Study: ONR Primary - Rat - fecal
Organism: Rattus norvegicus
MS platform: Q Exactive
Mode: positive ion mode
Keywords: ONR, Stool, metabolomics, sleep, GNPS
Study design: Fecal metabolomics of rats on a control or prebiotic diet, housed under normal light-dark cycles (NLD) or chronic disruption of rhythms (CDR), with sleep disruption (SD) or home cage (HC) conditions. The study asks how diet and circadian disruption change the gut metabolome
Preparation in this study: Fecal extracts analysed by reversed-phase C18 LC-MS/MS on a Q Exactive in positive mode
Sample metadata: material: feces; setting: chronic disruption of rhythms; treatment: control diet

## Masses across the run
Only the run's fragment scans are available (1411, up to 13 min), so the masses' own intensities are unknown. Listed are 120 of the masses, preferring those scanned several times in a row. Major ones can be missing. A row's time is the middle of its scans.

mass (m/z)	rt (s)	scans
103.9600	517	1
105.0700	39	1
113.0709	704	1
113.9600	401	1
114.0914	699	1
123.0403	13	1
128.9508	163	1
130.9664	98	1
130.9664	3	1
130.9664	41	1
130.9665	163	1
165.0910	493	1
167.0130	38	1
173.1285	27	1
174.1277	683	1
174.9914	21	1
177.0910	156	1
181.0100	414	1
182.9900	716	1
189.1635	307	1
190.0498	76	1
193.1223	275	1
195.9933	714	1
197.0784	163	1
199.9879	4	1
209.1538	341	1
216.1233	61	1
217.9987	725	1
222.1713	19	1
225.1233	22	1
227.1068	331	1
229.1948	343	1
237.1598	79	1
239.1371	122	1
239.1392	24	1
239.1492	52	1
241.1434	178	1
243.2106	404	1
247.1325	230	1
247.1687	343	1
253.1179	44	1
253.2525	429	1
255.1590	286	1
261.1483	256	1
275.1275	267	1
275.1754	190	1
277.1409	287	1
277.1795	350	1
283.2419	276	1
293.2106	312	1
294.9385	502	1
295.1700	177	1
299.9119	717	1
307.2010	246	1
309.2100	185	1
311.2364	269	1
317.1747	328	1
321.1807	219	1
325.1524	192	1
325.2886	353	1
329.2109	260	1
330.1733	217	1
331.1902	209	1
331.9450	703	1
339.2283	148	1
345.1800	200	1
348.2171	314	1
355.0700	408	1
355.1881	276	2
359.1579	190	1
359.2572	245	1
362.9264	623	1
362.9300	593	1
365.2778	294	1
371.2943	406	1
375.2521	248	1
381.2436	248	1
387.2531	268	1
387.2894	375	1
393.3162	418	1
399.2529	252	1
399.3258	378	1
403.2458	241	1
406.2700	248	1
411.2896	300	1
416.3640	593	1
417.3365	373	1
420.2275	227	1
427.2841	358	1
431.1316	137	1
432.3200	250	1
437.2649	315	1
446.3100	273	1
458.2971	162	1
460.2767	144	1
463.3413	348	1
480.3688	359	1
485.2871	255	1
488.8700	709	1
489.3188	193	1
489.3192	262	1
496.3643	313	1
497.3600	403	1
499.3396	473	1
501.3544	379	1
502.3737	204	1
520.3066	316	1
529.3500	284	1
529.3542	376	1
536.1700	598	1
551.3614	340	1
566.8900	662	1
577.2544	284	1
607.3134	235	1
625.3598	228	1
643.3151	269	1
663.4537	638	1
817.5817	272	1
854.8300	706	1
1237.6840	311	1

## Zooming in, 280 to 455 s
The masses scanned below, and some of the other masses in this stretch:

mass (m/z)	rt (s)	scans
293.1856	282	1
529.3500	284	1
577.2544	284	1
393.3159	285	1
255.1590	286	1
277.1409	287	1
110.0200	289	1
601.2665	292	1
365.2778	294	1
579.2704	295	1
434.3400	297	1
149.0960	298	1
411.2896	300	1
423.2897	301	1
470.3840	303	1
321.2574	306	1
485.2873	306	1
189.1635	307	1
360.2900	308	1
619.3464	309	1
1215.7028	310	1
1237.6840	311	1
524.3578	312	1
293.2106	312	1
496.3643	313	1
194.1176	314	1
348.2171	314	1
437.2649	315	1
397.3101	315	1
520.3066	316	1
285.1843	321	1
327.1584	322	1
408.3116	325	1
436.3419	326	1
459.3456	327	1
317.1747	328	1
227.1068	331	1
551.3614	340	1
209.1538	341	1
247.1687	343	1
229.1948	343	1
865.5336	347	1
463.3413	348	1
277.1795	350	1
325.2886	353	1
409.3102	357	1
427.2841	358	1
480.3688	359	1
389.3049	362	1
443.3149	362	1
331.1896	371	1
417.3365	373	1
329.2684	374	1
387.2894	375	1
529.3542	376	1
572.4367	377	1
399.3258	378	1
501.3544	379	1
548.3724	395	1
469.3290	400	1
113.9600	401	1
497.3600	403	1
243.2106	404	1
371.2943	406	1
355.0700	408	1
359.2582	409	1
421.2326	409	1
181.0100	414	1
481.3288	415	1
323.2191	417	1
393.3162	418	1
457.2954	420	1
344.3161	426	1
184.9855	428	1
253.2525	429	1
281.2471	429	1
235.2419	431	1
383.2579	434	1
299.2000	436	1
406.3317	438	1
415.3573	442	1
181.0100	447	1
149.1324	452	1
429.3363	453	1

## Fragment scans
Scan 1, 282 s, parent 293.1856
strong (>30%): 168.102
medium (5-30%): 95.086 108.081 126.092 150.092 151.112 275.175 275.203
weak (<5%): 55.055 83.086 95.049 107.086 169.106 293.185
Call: Tentative composition C16H25N2O3+. This scan alone may not settle the call. Estimated probability 0.89.
Peaks: 293.185 precursor; 275.175 C16H23N2O2+; 168.102 C9H14NO2+; 151.112 C10H15O+; 150.092 C9H12NO+; 126.092 C7H12NO+; 108.081 C7H10N+; 95.086 C7H11+; 95.049 C6H7O+

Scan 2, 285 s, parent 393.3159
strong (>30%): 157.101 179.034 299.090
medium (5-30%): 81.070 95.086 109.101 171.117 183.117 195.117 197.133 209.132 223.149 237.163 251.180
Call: Fragments with one fitting formula: 171.117 C13H15+, 157.101 C12H13+, 109.101 C8H13+, 95.086 C7H11+, 81.070 C6H9+. No confident formula. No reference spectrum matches.

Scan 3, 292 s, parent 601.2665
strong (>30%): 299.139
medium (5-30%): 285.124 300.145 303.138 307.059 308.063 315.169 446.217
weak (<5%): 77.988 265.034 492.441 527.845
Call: Ion C33H37N4O7+, likely [M+H]+ of C33H36N4O7; structure open. Estimated probability 0.88. Likely class: Tetrapyrroles and derivatives.
Peaks: 446.217 C24H32NO7+; 307.059 C16H9N3O4+•; 303.138 C21H19O2+; 299.139 C17H19N2O3+; 285.124 C16H17N2O3+; 265.034 C12H9O7+

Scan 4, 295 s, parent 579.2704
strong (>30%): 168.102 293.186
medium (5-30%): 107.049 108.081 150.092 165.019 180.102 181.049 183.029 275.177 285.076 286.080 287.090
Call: Fragments with one fitting formula: 150.092 C9H12NO+, 108.081 C7H10N+, 107.049 C7H7O+. No confident formula. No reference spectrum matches.

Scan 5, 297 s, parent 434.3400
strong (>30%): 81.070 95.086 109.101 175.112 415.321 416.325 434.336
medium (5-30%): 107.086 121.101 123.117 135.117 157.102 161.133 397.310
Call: Fragments with one fitting formula: 161.133 C12H17+, 157.102 C12H13+, 135.117 C10H15+, 123.117 C9H15+, 121.101 C9H13+, 109.101 C8H13+, 107.086 C8H11+, 95.086 C7H11+, 81.070 C6H9+. No confident formula. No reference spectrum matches.

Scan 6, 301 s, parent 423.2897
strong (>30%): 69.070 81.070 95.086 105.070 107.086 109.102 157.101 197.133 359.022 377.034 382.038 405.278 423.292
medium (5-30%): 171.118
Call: Tentative composition C28H39O3+. Estimated probability 0.83.
Peaks: 423.292 precursor; 405.278 C28H37O2+; 197.133 C15H17+; 171.118 C13H15+; 157.101 C12H13+; 109.102 C8H13+; 107.086 C8H11+; 105.070 C8H9+; 95.086 C7H11+; 81.070 C6H9+; 69.070 C5H9+

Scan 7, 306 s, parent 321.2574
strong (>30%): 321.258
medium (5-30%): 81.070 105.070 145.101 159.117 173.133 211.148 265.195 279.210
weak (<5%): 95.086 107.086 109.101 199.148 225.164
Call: Tentative composition C24H33+. This scan alone may not settle the call. Estimated probability 0.85.
Structure candidates for C24H36O2 [M+H-2H2O]+, most likely first: 0.26 CC12CCC(O)CC1=CC(O)C1C2CCC2(C)C(C3=CCCC3)CCC12; 0.05 CC#CC(C)(O)C1CCC2C3CC=C4CC(O)CCC4(C)C3CCC21C; 0.05 CC12CCC(C3=CCCC3)CC1=CC(O)C1C2CCC2(C)C(O)CCC12; 0.03 C=CCC1(O)CC2C3CC=C4CC(O)CCC4(C)C3CCC2(C)C1=CC; 0.61 other
Peaks: 321.258 precursor; 279.210 C21H27+; 265.195 C20H25+; 225.164 C17H21+; 211.148 C16H19+; 199.148 C15H19+; 173.133 C13H17+; 159.117 C12H15+; 145.101 C11H13+; 109.101 C8H13+; 107.086 C8H11+; 105.070 C8H9+; 95.086 C7H11+; 81.070 C6H9+

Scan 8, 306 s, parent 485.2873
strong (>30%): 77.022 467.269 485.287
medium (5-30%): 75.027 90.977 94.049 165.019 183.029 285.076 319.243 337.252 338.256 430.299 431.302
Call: Composition C27H42NaO6+; not identified further. This scan alone may not settle the call.

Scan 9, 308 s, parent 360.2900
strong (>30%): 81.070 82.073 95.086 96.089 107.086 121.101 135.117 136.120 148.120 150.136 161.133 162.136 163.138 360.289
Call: Fragments with one fitting formula: 161.133 C12H17+, 135.117 C10H15+, 121.101 C9H13+, 107.086 C8H11+, 95.086 C7H11+, 81.070 C6H9+. No confident formula. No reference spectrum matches.

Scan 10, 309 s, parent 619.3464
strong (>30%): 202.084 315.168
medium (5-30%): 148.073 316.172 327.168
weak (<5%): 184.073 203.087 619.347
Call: Likely Stercobilinogen, CCC1C(=O)NC(Cc2[nH]c(Cc3[nH]c(CC4NC(=O)C(C)C4CC)c(C)c3CCC(=O)O)c(CCC(=O)O)c2C)C1C (C33H48N4O6, [M+Na]+). Estimated probability 0.77.
Structure candidates for C33H48N4O6 [M+Na]+, most likely first: 0.77 Stercobilinogen, CCC1C(=O)NC(Cc2[nH]c(Cc3[nH]c(CC4NC(=O)C(C)C4CC)c(C)c3CCC(=O)O)c(CCC(=O)O)c2C)C1C; 0.23 other
Peaks: 619.347 precursor; 202.084 C10H13NNaO2+; 148.073 C7H11NNaO+

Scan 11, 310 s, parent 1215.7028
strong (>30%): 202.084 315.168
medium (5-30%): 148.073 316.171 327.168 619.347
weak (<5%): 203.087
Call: Appears at about the same time as scan 10, and together they fit one molecule, C33H48N4O6, as [M+Na]+ there and [2M+Na]+ here. So this ion is probably C66H96N8NaO12+.
Peaks: 148.073 C7H11NNaO+

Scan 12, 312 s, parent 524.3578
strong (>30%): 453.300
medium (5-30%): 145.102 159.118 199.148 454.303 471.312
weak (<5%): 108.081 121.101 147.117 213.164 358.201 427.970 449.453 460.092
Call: Ion C29H50NO7+, likely [M+NH4]+ of C29H46O7; structure open. Estimated probability 0.87. Likely class: Steroids and steroid derivatives.
Structure candidates for C29H46O7 [M+NH4]+, most likely first: 0.07 CC(CCC(=O)OC1CCCOC1=O)C1CCC2C3C(O)CC4CC(O)CCC4(C)C3CC(O)C12C (in silico); 0.04 COC(=O)CCC(C)C1CCC2C3C(O)CC4CC(O)C(C(C)=O)C(C(C)=O)C4(C)C3CC(O)C12C; 0.03 CC(CCC(=O)OC1CCOC(=O)C1)C1CCC2C3C(O)CC4CC(O)CCC4(C)C3CC(O)C12C (in silico); 0.86 other
Peaks: 471.312 C29H43O5+; 453.300 C29H41O4+; 199.148 C15H19+; 159.118 C12H15+; 147.117 C11H15+; 145.102 C11H13+

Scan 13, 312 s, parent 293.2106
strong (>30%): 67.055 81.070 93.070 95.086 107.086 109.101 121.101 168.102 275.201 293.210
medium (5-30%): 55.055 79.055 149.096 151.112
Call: Composition C18H29O3+; not identified further. Estimated probability 1.00. Likely class: Fatty Acyls.
Peaks: 293.210 precursor; 275.201 C18H27O2+; 151.112 C10H15O+; 149.096 C10H13O+; 121.101 C9H13+; 109.101 C8H13+; 107.086 C8H11+; 95.086 C7H11+; 93.070 C7H9+; 81.070 C6H9+; 79.055 C6H7+; 67.055 C5H7+; 55.055 C4H7+

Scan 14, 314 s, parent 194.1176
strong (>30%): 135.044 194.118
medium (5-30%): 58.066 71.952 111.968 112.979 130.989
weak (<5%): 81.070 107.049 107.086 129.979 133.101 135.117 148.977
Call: Ion C11H16NO2+, likely [M]+ of C11H16NO2; structure open. Estimated probability 0.80.
Structure candidates for C11H16NO2 [M]+, most likely first: 0.48 (4-carboxyphenyl)methyl-trimethylazanium, C[N+](C)(C)Cc1ccc(C(=O)O)cc1; 0.03 (3-carboxyphenyl)methyl-trimethylazanium, C[N+](C)(C)Cc1cccc(C(=O)O)c1; 0.49 other
Peaks: 194.118 precursor; 135.117 C10H15+; 135.044 C8H7O2+; 133.101 C10H13+; 81.070 C6H9+; 58.066 C3H8N+

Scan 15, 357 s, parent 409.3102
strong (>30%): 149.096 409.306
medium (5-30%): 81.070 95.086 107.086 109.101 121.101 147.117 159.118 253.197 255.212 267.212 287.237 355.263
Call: Tentative composition C28H41O2+. Another ion of the same compound would help confirm this. Estimated probability 0.86.
Peaks: 355.263 C24H35O2+; 287.237 C20H31O+; 267.212 C20H27+; 255.212 C19H27+; 159.118 C12H15+; 149.096 C10H13O+; 147.117 C11H15+; 121.101 C9H13+; 109.101 C8H13+; 107.086 C8H11+; 95.086 C7H11+; 81.070 C6H9+

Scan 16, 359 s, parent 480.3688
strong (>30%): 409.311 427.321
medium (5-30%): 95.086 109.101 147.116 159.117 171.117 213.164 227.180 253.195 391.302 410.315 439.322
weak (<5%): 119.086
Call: Level 3: related to the [M+NH4]+ ion of trihydroxycholestanoic acid, CC(CCCC(C)C1CCC2C3C(O)CC4CC(O)CCC4(C)C3CC(O)C12C)C(=O)O, with +C (+12.0000 Da). Likely C28H46O5, observed as [M+NH4]+. The scaffold is a hypothesis.
Peaks: 427.321 C28H43O3+; 409.311 C28H41O2+; 253.195 C19H25+; 227.180 C17H23+; 213.164 C16H21+; 171.117 C13H15+; 159.117 C12H15+; 147.116 C11H15+; 119.086 C9H11+; 109.101 C8H13+; 95.086 C7H11+

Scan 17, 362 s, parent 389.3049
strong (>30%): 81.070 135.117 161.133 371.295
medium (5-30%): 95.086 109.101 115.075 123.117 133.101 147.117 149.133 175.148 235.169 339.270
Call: Composition C25H41O3+; not identified further. Estimated probability 1.00. Likely class: Steroids and steroid derivatives.
Peaks: 371.295 C25H39O2+; 339.270 C24H35O+; 235.169 C15H23O2+; 175.148 C13H19+; 161.133 C12H17+; 149.133 C11H17+; 147.117 C11H15+; 135.117 C10H15+; 133.101 C10H13+; 123.117 C9H15+; 115.075 C6H11O2+; 109.101 C8H13+; 95.086 C7H11+; 81.070 C6H9+

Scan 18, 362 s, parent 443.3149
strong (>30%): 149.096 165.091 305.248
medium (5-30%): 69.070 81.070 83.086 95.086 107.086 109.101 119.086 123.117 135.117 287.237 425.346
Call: Tentative composition C28H43O4+. Estimated probability 0.70.
Peaks: 305.248 C20H33O2+; 287.237 C20H31O+; 165.091 C10H13O2+; 149.096 C10H13O+; 135.117 C10H15+; 123.117 C9H15+; 119.086 C9H11+; 109.101 C8H13+; 107.086 C8H11+; 95.086 C7H11+; 83.086 C6H11+; 81.070 C6H9+; 69.070 C5H9+

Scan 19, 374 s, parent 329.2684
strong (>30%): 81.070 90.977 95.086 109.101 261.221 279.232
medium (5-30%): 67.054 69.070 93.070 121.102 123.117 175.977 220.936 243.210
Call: Composition C19H37O4+; not identified further. Estimated probability 1.00.
Peaks: 279.232 C18H31O2+; 261.221 C18H29O+; 123.117 C9H15+; 121.102 C9H13+; 109.101 C8H13+; 95.086 C7H11+; 93.070 C7H9+; 81.070 C6H9+; 69.070 C5H9+; 67.054 C5H7+

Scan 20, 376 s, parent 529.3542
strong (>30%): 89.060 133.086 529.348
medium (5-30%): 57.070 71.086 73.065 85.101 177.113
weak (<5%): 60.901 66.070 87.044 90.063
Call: Fragments with one fitting formula: 133.086 C6H13O3+, 89.060 C4H9O2+, 85.101 C6H13+, 73.065 C4H9O+, 71.086 C5H11+, 57.070 C4H9+. No confident formula. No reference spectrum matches.

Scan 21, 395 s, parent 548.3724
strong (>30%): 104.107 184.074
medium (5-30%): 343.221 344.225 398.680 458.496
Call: [M+H]+ of LPC 20:2, C28H54NO7P (rule-based lipid annotation). Double-bond position and branching are not determined.
Peaks: 184.074 C5H15NO4P+; 104.107 C5H14NO+

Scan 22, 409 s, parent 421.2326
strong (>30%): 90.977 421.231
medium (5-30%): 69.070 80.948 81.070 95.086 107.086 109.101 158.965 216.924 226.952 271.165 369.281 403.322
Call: Fragments with one fitting formula: 109.101 C8H13+, 107.086 C8H11+, 95.086 C7H11+, 81.070 C6H9+, 69.070 C5H9+. No confident formula. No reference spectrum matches.

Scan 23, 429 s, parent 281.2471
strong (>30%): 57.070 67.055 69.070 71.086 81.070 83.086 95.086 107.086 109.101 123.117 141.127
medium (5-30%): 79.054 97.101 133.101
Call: Composition C18H33O2+; not identified further. Estimated probability 1.00. Likely class: Fatty Acyls.
Peaks: 141.127 C9H17O+; 133.101 C10H13+; 123.117 C9H15+; 109.101 C8H13+; 107.086 C8H11+; 97.101 C7H13+; 95.086 C7H11+; 83.086 C6H11+; 81.070 C6H9+; 79.054 C6H7+; 71.086 C5H11+; 69.070 C5H9+; 67.055 C5H7+; 57.070 C4H9+

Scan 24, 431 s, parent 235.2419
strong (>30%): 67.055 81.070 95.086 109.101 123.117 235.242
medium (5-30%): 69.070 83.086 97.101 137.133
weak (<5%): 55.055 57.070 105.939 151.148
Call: Composition C17H31+; not identified further. Estimated probability 1.00.
Structure candidates, most likely first: 0.14 heptadeca-8,10-dien-7-ol, CCCCCCC=CC=CC(O)CCCCCC as [M+H-H2O]+; 0.14 heptadeca-9,11-dien-8-ol, CCCCCC=CC=CC(O)CCCCCCC as [M+H-H2O]+; 0.13 heptadeca-7,9-dien-6-ol, CCCCCCCC=CC=CC(O)CCCCC as [M+H-H2O]+; 0.08 3Z,6Z,9Z-Heptadecatriene, CCC=CCC=CCC=CCCCCCCC as [M+H]+; 0.51 other
Peaks: 235.242 precursor; 151.148 C11H19+; 137.133 C10H17+; 123.117 C9H15+; 109.101 C8H13+; 97.101 C7H13+; 95.086 C7H11+; 83.086 C6H11+; 81.070 C6H9+; 69.070 C5H9+; 67.055 C5H7+; 55.055 C4H7+

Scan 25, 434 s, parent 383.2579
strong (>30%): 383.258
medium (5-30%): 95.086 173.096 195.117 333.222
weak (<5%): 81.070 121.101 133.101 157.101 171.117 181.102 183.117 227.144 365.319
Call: Composition C25H35O3+; not identified further. Estimated probability 0.99. Likely class: Steroids and steroid derivatives.
Peaks: 383.258 precursor; 333.222 C24H29O+; 227.144 C16H19O+; 195.117 C15H15+; 183.117 C14H15+; 181.102 C14H13+; 173.096 C12H13O+; 171.117 C13H15+; 157.101 C12H13+; 133.101 C10H13+; 121.101 C9H13+; 95.086 C7H11+; 81.070 C6H9+

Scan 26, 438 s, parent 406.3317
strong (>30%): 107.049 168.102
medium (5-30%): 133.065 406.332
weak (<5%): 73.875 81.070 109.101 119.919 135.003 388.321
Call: Ion C25H44NO3+, likely [M+H]+ of C25H43NO3; structure open. Estimated probability 1.00.
Structure candidates for C25H43NO3 [M+H]+, most likely first: 0.17 CCCCCCCCCCCCCCCC(=O)NC(CO)Cc1ccc(O)cc1 (in silico); 0.83 other
Peaks: 406.332 precursor; 388.321 C25H42NO2+; 168.102 C9H14NO2+; 133.065 C9H9O+; 107.049 C7H7O+

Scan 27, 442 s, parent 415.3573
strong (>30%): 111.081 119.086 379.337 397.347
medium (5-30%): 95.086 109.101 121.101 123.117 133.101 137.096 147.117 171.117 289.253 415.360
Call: Ion C28H47O2+, likely [M+H]+ of C28H46O2; structure open. Estimated probability 0.88. Likely class: Steroids and steroid derivatives.
Peaks: 415.360 precursor; 397.347 C28H45O+; 379.337 C28H43+; 289.253 C20H33O+; 171.117 C13H15+; 147.117 C11H15+; 137.096 C9H13O+; 133.101 C10H13+; 123.117 C9H15+; 121.101 C9H13+; 119.086 C9H11+; 111.081 C7H11O+; 109.101 C8H13+; 95.086 C7H11+

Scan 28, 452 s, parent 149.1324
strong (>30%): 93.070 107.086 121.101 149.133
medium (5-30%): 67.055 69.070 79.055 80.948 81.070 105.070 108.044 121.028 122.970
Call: Composition C11H17+; not identified further. Estimated probability 1.00.
Peaks: 149.133 precursor; 121.101 C9H13+; 107.086 C8H11+; 105.070 C8H9+; 93.070 C7H9+; 81.070 C6H9+; 79.055 C6H7+; 69.070 C5H9+; 67.055 C5H7+

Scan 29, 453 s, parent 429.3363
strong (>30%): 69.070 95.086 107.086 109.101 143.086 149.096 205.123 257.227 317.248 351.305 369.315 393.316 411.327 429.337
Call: Composition C28H45O3+; not identified further. Estimated probability 1.00.
Peaks: 429.337 precursor; 411.327 C28H43O2+; 393.316 C28H41O+; 369.315 C26H41O+; 351.305 C26H39+; 317.248 C21H33O2+; 257.227 C19H29+; 205.123 C13H17O2+; 149.096 C10H13O+; 143.086 C11H11+; 109.101 C8H13+; 107.086 C8H11+; 95.086 C7H11+; 69.070 C5H9+

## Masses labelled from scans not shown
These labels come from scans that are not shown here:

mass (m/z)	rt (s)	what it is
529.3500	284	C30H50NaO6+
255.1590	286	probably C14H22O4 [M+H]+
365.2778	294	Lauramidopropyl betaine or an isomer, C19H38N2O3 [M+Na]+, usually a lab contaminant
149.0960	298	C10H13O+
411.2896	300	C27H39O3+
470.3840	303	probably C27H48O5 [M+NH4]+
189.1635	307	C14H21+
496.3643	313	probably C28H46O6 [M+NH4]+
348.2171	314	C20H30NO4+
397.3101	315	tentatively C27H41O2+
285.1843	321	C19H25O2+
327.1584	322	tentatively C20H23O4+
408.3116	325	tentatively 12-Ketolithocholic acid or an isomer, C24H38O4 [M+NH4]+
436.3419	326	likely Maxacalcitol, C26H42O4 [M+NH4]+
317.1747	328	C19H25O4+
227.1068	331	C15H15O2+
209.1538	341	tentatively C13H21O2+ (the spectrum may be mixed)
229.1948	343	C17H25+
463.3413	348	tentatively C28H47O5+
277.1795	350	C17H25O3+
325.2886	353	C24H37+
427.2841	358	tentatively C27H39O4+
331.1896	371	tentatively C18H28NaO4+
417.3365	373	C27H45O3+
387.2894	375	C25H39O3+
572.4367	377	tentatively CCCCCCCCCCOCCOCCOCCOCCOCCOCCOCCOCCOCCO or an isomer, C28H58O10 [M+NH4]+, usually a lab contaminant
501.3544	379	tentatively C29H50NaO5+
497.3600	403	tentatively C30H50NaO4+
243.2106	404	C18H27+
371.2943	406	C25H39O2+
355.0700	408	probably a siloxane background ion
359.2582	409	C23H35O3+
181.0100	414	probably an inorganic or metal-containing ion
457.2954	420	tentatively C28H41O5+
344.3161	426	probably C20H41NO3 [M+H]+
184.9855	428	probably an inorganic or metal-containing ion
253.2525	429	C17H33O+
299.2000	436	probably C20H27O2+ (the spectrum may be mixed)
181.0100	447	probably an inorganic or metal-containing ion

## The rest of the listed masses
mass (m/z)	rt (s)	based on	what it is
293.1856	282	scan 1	tentatively C16H25N2O3+
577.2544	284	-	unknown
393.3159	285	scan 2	unknown
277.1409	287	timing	probably [M+Na]+ of the molecule that gives 255.1590 (C14H22O4)
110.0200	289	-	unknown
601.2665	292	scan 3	probably C33H36N4O7 [M+H]+
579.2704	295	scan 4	unknown
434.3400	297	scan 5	unknown
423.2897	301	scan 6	tentatively C28H39O3+
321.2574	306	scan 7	tentatively C24H33+
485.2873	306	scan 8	probably C27H42NaO6+
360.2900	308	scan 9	unknown
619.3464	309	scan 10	likely Stercobilinogen, C33H48N4O6 [M+Na]+
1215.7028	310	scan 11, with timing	probably [2M+Na]+ of the molecule that gives 619.3464 (likely Stercobilinogen)
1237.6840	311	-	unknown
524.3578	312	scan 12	probably C29H46O7 [M+NH4]+
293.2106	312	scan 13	C18H29O3+
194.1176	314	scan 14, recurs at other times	probably C11H16NO2 [M]+ (perhaps background, or a peak's tail)
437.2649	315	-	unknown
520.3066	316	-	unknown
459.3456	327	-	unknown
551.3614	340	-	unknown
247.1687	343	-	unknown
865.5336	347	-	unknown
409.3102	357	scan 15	tentatively C28H41O2+
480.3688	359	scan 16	probably C28H46O5 [M+NH4]+
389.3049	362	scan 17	C25H41O3+
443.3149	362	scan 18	tentatively C28H43O4+
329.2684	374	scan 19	C19H37O4+
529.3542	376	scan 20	unknown
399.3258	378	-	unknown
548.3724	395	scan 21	LPC 20:2, C28H54NO7P [M+H]+
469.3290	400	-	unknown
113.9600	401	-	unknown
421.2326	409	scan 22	unknown
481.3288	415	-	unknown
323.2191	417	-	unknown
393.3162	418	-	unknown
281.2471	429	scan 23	C18H33O2+
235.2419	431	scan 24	C17H31+
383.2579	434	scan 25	C25H35O3+
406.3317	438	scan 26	probably C25H43NO3 [M+H]+
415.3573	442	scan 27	probably C28H46O2 [M+H]+
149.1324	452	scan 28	C11H17+
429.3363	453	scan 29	C28H45O3+

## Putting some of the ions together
- At 286 s, 2 masses probably come from one molecule, C14H22O4: 255.1590 [M+H]+ and 277.1409 [M+Na]+.
- At 309 s, 2 masses probably come from one molecule, likely Stercobilinogen (C33H48N4O6): 619.3464 [M+Na]+ and 1215.7028 [2M+Na]+.